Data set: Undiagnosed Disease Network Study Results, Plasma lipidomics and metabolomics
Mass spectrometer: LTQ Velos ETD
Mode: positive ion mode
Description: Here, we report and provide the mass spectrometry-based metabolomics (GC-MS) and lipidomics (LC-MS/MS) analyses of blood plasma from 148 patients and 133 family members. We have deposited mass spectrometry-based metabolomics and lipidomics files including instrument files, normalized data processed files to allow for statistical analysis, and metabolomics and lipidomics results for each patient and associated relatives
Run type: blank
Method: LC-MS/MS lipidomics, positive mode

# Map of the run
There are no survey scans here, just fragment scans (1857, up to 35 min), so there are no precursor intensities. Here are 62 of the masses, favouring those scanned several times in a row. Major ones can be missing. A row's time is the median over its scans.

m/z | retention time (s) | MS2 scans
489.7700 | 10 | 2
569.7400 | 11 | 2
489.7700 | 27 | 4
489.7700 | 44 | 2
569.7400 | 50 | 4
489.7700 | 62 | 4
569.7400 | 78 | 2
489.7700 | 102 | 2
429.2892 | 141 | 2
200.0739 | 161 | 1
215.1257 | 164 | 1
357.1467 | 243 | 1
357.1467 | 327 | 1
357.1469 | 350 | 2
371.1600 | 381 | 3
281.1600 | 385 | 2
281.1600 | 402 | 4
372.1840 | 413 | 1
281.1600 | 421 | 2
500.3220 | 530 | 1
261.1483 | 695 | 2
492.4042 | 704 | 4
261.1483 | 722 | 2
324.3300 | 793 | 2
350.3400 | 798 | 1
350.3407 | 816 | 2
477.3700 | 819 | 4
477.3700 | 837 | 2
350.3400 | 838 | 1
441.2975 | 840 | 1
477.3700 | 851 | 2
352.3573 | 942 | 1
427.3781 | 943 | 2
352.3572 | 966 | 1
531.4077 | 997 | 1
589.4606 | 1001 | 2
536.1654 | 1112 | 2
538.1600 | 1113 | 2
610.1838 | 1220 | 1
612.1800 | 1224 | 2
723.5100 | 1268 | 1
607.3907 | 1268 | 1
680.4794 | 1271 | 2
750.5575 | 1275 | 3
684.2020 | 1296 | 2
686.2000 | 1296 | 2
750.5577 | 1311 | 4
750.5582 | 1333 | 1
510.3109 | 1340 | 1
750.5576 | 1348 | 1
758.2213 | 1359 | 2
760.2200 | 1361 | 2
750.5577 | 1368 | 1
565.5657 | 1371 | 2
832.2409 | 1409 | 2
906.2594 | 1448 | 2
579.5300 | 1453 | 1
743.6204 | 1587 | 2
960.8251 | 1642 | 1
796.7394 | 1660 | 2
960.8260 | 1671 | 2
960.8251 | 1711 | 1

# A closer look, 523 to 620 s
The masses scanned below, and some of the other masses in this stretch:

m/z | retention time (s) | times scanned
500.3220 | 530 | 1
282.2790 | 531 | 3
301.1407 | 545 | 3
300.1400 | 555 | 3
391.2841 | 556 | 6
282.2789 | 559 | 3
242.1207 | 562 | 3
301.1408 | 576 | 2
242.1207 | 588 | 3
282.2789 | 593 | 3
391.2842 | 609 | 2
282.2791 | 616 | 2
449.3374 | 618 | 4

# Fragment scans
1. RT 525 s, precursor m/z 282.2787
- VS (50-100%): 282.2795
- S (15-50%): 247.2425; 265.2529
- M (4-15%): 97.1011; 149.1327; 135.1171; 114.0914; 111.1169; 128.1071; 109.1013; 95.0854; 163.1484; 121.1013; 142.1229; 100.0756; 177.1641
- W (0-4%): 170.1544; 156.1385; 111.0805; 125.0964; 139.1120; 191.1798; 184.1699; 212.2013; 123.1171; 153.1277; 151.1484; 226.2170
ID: Tentatively the lipid FA 18:1 amide (C18H35NO, [M+H]+).
Fragment ions:
95.0854 C7H11+
97.1011 C7H13+
100.0756 C5H10NO+
109.1013 C8H13+
111.0805 C7H11O+
111.1169 C8H15+
114.0914 C6H12NO+
121.1013 C9H13+
123.1171 C9H15+
125.0964 C8H13O+
128.1071 C7H14NO+
135.1171 C10H15+
139.1120 C9H15O+
142.1229 C8H16NO+
149.1327 C11H17+
151.1484 C11H19+
153.1277 C10H17O+
156.1385 C9H18NO+
170.1544 C10H20NO+
184.1699 C11H22NO+ (loss of C7H14)
212.2013 C13H26NO+ (loss of C5H10)
226.2170 C14H28NO+ (loss of C4H8)
247.2425 C18H31+ (loss of H2O + NH3)
265.2529 C18H33O+ (loss of NH3)
282.2795 C18H36NO+ (precursor)

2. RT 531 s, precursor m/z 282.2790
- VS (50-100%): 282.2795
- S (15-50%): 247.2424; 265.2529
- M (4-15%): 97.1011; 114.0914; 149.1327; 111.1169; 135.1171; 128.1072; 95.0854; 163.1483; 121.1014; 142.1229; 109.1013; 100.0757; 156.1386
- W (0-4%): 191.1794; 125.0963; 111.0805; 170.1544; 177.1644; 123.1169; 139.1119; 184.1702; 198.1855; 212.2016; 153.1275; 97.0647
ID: Tentatively the lipid FA 18:1 amide (C18H35NO, [M+H]+).
Fragment ions:
95.0854 C7H11+
97.0647 C6H9O+
97.1011 C7H13+
100.0757 C5H10NO+
109.1013 C8H13+
111.0805 C7H11O+
111.1169 C8H15+
114.0914 C6H12NO+
121.1014 C9H13+
123.1169 C9H15+
125.0963 C8H13O+
128.1072 C7H14NO+
135.1171 C10H15+
139.1119 C9H15O+
142.1229 C8H16NO+
149.1327 C11H17+
153.1275 C10H17O+
156.1386 C9H18NO+
170.1544 C10H20NO+
184.1702 C11H22NO+ (loss of C7H14)
198.1855 C12H24NO+ (loss of C6H12)
212.2016 C13H26NO+ (loss of C5H10)
247.2424 C18H31+ (loss of H2O + NH3)
265.2529 C18H33O+ (loss of NH3)
282.2795 C18H36NO+ (precursor)

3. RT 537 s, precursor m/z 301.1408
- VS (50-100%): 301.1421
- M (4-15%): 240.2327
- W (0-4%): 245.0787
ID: Best ion formula, uncertain: C16H22NaO4+. A better scan would help confirm this.

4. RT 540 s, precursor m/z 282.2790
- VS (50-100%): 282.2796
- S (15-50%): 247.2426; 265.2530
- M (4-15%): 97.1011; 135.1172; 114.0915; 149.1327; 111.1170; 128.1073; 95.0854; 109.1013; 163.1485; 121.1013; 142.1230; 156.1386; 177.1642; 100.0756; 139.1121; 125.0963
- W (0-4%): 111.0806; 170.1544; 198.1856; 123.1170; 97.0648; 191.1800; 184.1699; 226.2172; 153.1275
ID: Tentatively the lipid FA 18:1 amide (C18H35NO, [M+H]+).
Fragment ions:
95.0854 C7H11+
97.0648 C6H9O+
97.1011 C7H13+
100.0756 C5H10NO+
109.1013 C8H13+
111.0806 C7H11O+
111.1170 C8H15+
114.0915 C6H12NO+
121.1013 C9H13+
123.1170 C9H15+
125.0963 C8H13O+
128.1073 C7H14NO+
135.1172 C10H15+
139.1121 C9H15O+
142.1230 C8H16NO+
149.1327 C11H17+
153.1275 C10H17O+
156.1386 C9H18NO+
170.1544 C10H20NO+
184.1699 C11H22NO+ (loss of C7H14)
198.1856 C12H24NO+ (loss of C6H12)
226.2172 C14H28NO+ (loss of C4H8)
247.2426 C18H31+ (loss of H2O + NH3)
265.2530 C18H33O+ (loss of NH3)
282.2796 C18H36NO+ (precursor)

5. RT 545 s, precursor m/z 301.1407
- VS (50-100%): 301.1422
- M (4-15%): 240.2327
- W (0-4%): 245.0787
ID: Best ion formula, uncertain: C16H22NaO4+. A better scan would help confirm this.

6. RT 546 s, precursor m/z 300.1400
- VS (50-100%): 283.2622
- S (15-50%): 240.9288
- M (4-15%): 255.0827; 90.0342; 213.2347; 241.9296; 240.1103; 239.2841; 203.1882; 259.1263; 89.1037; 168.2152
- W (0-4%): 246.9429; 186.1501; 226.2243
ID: Neutral losses: C2H7N to 255.0827. By mass alone: 90.0342 C6H4N+. No confident formula. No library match.

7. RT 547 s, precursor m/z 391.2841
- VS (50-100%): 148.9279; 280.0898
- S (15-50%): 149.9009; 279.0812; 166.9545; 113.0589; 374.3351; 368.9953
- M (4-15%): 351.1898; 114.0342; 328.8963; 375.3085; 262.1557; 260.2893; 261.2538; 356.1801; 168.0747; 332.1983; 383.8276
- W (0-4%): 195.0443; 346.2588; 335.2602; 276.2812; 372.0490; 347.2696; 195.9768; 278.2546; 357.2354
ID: Best ion formula, uncertain: C24H39O4+. Some main peaks are unassigned, so the spectrum may be mixed.

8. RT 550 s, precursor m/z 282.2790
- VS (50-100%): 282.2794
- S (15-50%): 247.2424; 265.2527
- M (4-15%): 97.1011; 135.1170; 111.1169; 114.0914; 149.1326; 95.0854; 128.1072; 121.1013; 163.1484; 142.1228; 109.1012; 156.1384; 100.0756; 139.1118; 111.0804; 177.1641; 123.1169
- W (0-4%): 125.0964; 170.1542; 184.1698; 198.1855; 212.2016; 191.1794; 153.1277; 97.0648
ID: Tentatively the lipid FA 18:1 amide (C18H35NO, [M+H]+).
Fragment ions:
95.0854 C7H11+
97.0648 C6H9O+
97.1011 C7H13+
100.0756 C5H10NO+
109.1012 C8H13+
111.0804 C7H11O+
111.1169 C8H15+
114.0914 C6H12NO+
121.1013 C9H13+
123.1169 C9H15+
125.0964 C8H13O+
128.1072 C7H14NO+
135.1170 C10H15+
139.1118 C9H15O+
142.1228 C8H16NO+
149.1326 C11H17+
153.1277 C10H17O+
156.1384 C9H18NO+
170.1542 C10H20NO+
184.1698 C11H22NO+ (loss of C7H14)
198.1855 C12H24NO+ (loss of C6H12)
212.2016 C13H26NO+ (loss of C5H10)
247.2424 C18H31+ (loss of H2O + NH3)
265.2527 C18H33O+ (loss of NH3)
282.2794 C18H36NO+ (precursor)

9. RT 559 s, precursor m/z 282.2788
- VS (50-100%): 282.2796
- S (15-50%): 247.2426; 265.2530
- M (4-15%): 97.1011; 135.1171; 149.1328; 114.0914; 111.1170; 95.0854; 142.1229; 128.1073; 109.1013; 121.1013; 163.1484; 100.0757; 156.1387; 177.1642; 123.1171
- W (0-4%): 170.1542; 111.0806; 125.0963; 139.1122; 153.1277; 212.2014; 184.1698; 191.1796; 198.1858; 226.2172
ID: Tentatively the lipid FA 18:1 amide (C18H35NO, [M+H]+).
Fragment ions:
95.0854 C7H11+
97.1011 C7H13+
100.0757 C5H10NO+
109.1013 C8H13+
111.0806 C7H11O+
111.1170 C8H15+
114.0914 C6H12NO+
121.1013 C9H13+
123.1171 C9H15+
125.0963 C8H13O+
128.1073 C7H14NO+
135.1171 C10H15+
139.1122 C9H15O+
142.1229 C8H16NO+
149.1328 C11H17+
153.1277 C10H17O+
156.1387 C9H18NO+
170.1542 C10H20NO+
184.1698 C11H22NO+ (loss of C7H14)
198.1858 C12H24NO+ (loss of C6H12)
212.2014 C13H26NO+ (loss of C5H10)
226.2172 C14H28NO+ (loss of C4H8)
247.2426 C18H31+ (loss of H2O + NH3)
265.2530 C18H33O+ (loss of NH3)
282.2796 C18H36NO+ (precursor)

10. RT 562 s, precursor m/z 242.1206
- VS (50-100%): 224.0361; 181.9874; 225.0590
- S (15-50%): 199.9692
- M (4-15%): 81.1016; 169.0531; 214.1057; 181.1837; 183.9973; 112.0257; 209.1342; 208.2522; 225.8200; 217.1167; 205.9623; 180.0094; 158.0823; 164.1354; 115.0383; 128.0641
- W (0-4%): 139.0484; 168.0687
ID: Best ion formula, uncertain: C12H20NO2S+. A better scan would help confirm this. Some main peaks are unassigned, so the spectrum may be mixed.

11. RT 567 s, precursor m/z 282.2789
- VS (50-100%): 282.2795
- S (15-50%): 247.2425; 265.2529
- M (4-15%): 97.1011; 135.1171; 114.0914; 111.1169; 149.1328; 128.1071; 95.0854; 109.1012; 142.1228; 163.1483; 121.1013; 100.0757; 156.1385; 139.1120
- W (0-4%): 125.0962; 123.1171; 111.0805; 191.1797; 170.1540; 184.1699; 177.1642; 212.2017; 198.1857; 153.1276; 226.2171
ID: Tentatively the lipid FA 18:1 amide (C18H35NO, [M+H]+).
Fragment ions:
95.0854 C7H11+
97.1011 C7H13+
100.0757 C5H10NO+
109.1012 C8H13+
111.0805 C7H11O+
111.1169 C8H15+
114.0914 C6H12NO+
121.1013 C9H13+
123.1171 C9H15+
125.0962 C8H13O+
128.1071 C7H14NO+
135.1171 C10H15+
139.1120 C9H15O+
142.1228 C8H16NO+
149.1328 C11H17+
153.1276 C10H17O+
156.1385 C9H18NO+
170.1540 C10H20NO+
184.1699 C11H22NO+ (loss of C7H14)
198.1857 C12H24NO+ (loss of C6H12)
212.2017 C13H26NO+ (loss of C5H10)
226.2171 C14H28NO+ (loss of C4H8)
247.2425 C18H31+ (loss of H2O + NH3)
265.2529 C18H33O+ (loss of NH3)
282.2795 C18H36NO+ (precursor)

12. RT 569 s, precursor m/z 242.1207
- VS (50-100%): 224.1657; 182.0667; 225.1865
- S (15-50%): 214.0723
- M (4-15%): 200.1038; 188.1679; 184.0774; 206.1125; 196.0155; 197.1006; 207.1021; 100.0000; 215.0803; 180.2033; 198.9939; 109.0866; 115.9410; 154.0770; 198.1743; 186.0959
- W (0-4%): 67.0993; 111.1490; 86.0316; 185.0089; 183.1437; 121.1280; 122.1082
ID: Best ion formula, uncertain: C12H20NO2S+. A better scan would help confirm this. Some main peaks are unassigned, so the spectrum may be mixed.

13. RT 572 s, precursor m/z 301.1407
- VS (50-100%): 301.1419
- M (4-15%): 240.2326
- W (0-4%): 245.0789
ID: Best ion formula, uncertain: C16H22NaO4+. A better scan would help confirm this.

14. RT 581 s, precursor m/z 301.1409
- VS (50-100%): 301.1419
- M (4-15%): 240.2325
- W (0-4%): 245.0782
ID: Ion formula C16H22NaO4+; adduct and structure open. This ion alone may not settle the call.

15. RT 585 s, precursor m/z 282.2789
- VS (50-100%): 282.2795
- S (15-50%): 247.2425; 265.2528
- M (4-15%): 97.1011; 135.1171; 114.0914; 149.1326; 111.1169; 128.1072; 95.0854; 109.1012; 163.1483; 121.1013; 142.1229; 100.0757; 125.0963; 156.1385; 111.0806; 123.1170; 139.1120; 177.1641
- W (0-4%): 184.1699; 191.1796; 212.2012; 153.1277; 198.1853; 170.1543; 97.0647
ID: Tentatively the lipid FA 18:1 amide (C18H35NO, [M+H]+).
Fragment ions:
95.0854 C7H11+
97.0647 C6H9O+
97.1011 C7H13+
100.0757 C5H10NO+
109.1012 C8H13+
111.0806 C7H11O+
111.1169 C8H15+
114.0914 C6H12NO+
121.1013 C9H13+
123.1170 C9H15+
125.0963 C8H13O+
128.1072 C7H14NO+
135.1171 C10H15+
139.1120 C9H15O+
142.1229 C8H16NO+
149.1326 C11H17+
153.1277 C10H17O+
156.1385 C9H18NO+
170.1543 C10H20NO+
184.1699 C11H22NO+ (loss of C7H14)
198.1853 C12H24NO+ (loss of C6H12)
212.2012 C13H26NO+ (loss of C5H10)
247.2425 C18H31+ (loss of H2O + NH3)
265.2528 C18H33O+ (loss of NH3)
282.2795 C18H36NO+ (precursor)

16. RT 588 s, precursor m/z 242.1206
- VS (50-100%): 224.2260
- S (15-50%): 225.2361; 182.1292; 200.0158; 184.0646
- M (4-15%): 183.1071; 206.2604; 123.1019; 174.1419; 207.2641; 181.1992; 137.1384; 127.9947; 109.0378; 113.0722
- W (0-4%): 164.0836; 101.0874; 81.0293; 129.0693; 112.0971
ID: Best ion formula, uncertain: C12H20NO2S+. A better scan would help confirm this. Some main peaks are unassigned, so the spectrum may be mixed.

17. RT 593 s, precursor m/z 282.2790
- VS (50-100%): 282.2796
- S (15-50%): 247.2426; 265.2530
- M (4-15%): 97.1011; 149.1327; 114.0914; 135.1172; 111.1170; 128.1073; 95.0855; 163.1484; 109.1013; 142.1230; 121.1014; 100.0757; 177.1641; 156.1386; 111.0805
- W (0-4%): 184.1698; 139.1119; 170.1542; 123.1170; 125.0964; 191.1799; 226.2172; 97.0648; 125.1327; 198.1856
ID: Tentatively the lipid FA 18:1 amide (C18H35NO, [M+H]+).
Fragment ions:
95.0855 C7H11+
97.0648 C6H9O+
97.1011 C7H13+
100.0757 C5H10NO+
109.1013 C8H13+
111.0805 C7H11O+
111.1170 C8H15+
114.0914 C6H12NO+
121.1014 C9H13+
123.1170 C9H15+
125.0964 C8H13O+
125.1327 C9H17+
128.1073 C7H14NO+
135.1172 C10H15+
139.1119 C9H15O+
142.1230 C8H16NO+
149.1327 C11H17+
156.1386 C9H18NO+
170.1542 C10H20NO+
184.1698 C11H22NO+ (loss of C7H14)
198.1856 C12H24NO+ (loss of C6H12)
226.2172 C14H28NO+ (loss of C4H8)
247.2426 C18H31+ (loss of H2O + NH3)
265.2530 C18H33O+ (loss of NH3)
282.2796 C18H36NO+ (precursor)

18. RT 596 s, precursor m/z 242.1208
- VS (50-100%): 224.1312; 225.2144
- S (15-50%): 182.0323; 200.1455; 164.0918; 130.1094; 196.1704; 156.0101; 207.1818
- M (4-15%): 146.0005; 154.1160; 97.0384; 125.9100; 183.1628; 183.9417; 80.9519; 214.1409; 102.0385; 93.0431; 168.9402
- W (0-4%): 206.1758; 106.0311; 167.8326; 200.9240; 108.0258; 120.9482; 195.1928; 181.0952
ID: Best ion formula, uncertain: C12H20NO2S+. A better scan would help confirm this. Some main peaks are unassigned, so the spectrum may be mixed.

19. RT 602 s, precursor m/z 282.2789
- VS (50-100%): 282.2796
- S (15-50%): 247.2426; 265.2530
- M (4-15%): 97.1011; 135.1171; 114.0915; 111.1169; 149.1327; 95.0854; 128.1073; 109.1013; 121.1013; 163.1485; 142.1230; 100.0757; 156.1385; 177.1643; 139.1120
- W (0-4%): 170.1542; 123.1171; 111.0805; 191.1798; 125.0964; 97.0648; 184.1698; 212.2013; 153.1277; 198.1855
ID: Tentatively the lipid FA 18:1 amide (C18H35NO, [M+H]+).
Fragment ions:
95.0854 C7H11+
97.0648 C6H9O+
97.1011 C7H13+
100.0757 C5H10NO+
109.1013 C8H13+
111.0805 C7H11O+
111.1169 C8H15+
114.0915 C6H12NO+
121.1013 C9H13+
123.1171 C9H15+
125.0964 C8H13O+
128.1073 C7H14NO+
135.1171 C10H15+
139.1120 C9H15O+
142.1230 C8H16NO+
149.1327 C11H17+
153.1277 C10H17O+
156.1385 C9H18NO+
170.1542 C10H20NO+
184.1698 C11H22NO+ (loss of C7H14)
198.1855 C12H24NO+ (loss of C6H12)
212.2013 C13H26NO+ (loss of C5H10)
247.2426 C18H31+ (loss of H2O + NH3)
265.2530 C18H33O+ (loss of NH3)
282.2796 C18H36NO+ (precursor)

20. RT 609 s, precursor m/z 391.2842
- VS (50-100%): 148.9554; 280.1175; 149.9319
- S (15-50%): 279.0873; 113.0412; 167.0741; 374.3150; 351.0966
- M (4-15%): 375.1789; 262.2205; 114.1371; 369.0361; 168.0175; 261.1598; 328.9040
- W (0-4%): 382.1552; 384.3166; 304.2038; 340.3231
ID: Best ion formula, uncertain: C24H39O4+. A better scan would help confirm this. Some main peaks are unassigned, so the spectrum may be mixed.

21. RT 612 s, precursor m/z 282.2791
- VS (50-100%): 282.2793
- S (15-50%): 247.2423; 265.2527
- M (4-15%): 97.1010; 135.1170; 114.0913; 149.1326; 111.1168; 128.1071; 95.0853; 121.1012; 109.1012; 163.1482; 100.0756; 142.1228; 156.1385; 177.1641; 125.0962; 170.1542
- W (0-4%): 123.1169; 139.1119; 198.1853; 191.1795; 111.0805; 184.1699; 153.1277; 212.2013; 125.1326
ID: Tentatively the lipid FA 18:1 amide (C18H35NO, [M+H]+).
Fragment ions:
95.0853 C7H11+
97.1010 C7H13+
100.0756 C5H10NO+
109.1012 C8H13+
111.0805 C7H11O+
111.1168 C8H15+
114.0913 C6H12NO+
121.1012 C9H13+
123.1169 C9H15+
125.0962 C8H13O+
125.1326 C9H17+
128.1071 C7H14NO+
135.1170 C10H15+
139.1119 C9H15O+
142.1228 C8H16NO+
149.1326 C11H17+
153.1277 C10H17O+
156.1385 C9H18NO+
170.1542 C10H20NO+
184.1699 C11H22NO+ (loss of C7H14)
198.1853 C12H24NO+ (loss of C6H12)
212.2013 C13H26NO+ (loss of C5H10)
247.2423 C18H31+ (loss of H2O + NH3)
265.2527 C18H33O+ (loss of NH3)
282.2793 C18H36NO+ (precursor)

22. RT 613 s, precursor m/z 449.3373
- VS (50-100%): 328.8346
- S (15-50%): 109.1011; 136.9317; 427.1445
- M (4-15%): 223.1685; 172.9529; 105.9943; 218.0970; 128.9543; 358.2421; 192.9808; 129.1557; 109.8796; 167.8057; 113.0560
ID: Best ion formula, uncertain: C26H45N2O4+. A better scan would help confirm this.

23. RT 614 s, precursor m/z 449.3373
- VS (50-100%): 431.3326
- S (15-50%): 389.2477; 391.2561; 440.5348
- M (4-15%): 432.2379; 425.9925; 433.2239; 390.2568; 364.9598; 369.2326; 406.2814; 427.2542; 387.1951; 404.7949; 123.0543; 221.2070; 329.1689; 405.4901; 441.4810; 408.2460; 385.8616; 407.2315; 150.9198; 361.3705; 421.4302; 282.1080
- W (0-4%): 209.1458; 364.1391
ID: Best ion formula, uncertain: C26H45N2O4+. A better scan would help confirm this.

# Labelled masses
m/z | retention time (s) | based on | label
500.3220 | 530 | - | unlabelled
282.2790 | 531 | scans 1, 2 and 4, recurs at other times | tentatively FA 18:1 amide, C18H35NO [M+H]+, usually a lab contaminant (perhaps background, or a peak's tail)
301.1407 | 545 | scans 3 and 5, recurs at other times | tentatively C16H22NaO4+ (perhaps background, or a peak's tail)
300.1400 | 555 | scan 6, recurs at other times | unlabelled (perhaps background, or a peak's tail)
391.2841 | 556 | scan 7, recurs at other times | tentatively C24H39O4+ (the spectrum may be mixed) (perhaps background, or a peak's tail)
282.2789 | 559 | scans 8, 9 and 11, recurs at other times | tentatively FA 18:1 amide, C18H35NO [M+H]+, usually a lab contaminant (perhaps background, or a peak's tail)
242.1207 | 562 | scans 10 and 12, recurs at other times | tentatively C12H20NO2S+ (the spectrum may be mixed) (perhaps background, or a peak's tail)
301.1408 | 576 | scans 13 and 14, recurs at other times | tentatively C16H22NaO4+ (perhaps background, or a peak's tail)
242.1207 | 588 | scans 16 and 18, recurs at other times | tentatively C12H20NO2S+ (the spectrum may be mixed) (perhaps background, or a peak's tail)
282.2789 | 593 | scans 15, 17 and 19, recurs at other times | tentatively FA 18:1 amide, C18H35NO [M+H]+, usually a lab contaminant (perhaps background, or a peak's tail)
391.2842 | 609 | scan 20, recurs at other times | tentatively C24H39O4+ (the spectrum may be mixed) (perhaps background, or a peak's tail)
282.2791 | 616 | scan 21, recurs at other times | tentatively FA 18:1 amide, C18H35NO [M+H]+, usually a lab contaminant (perhaps background, or a peak's tail)
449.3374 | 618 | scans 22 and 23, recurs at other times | tentatively C26H45N2O4+ (perhaps background, or a peak's tail)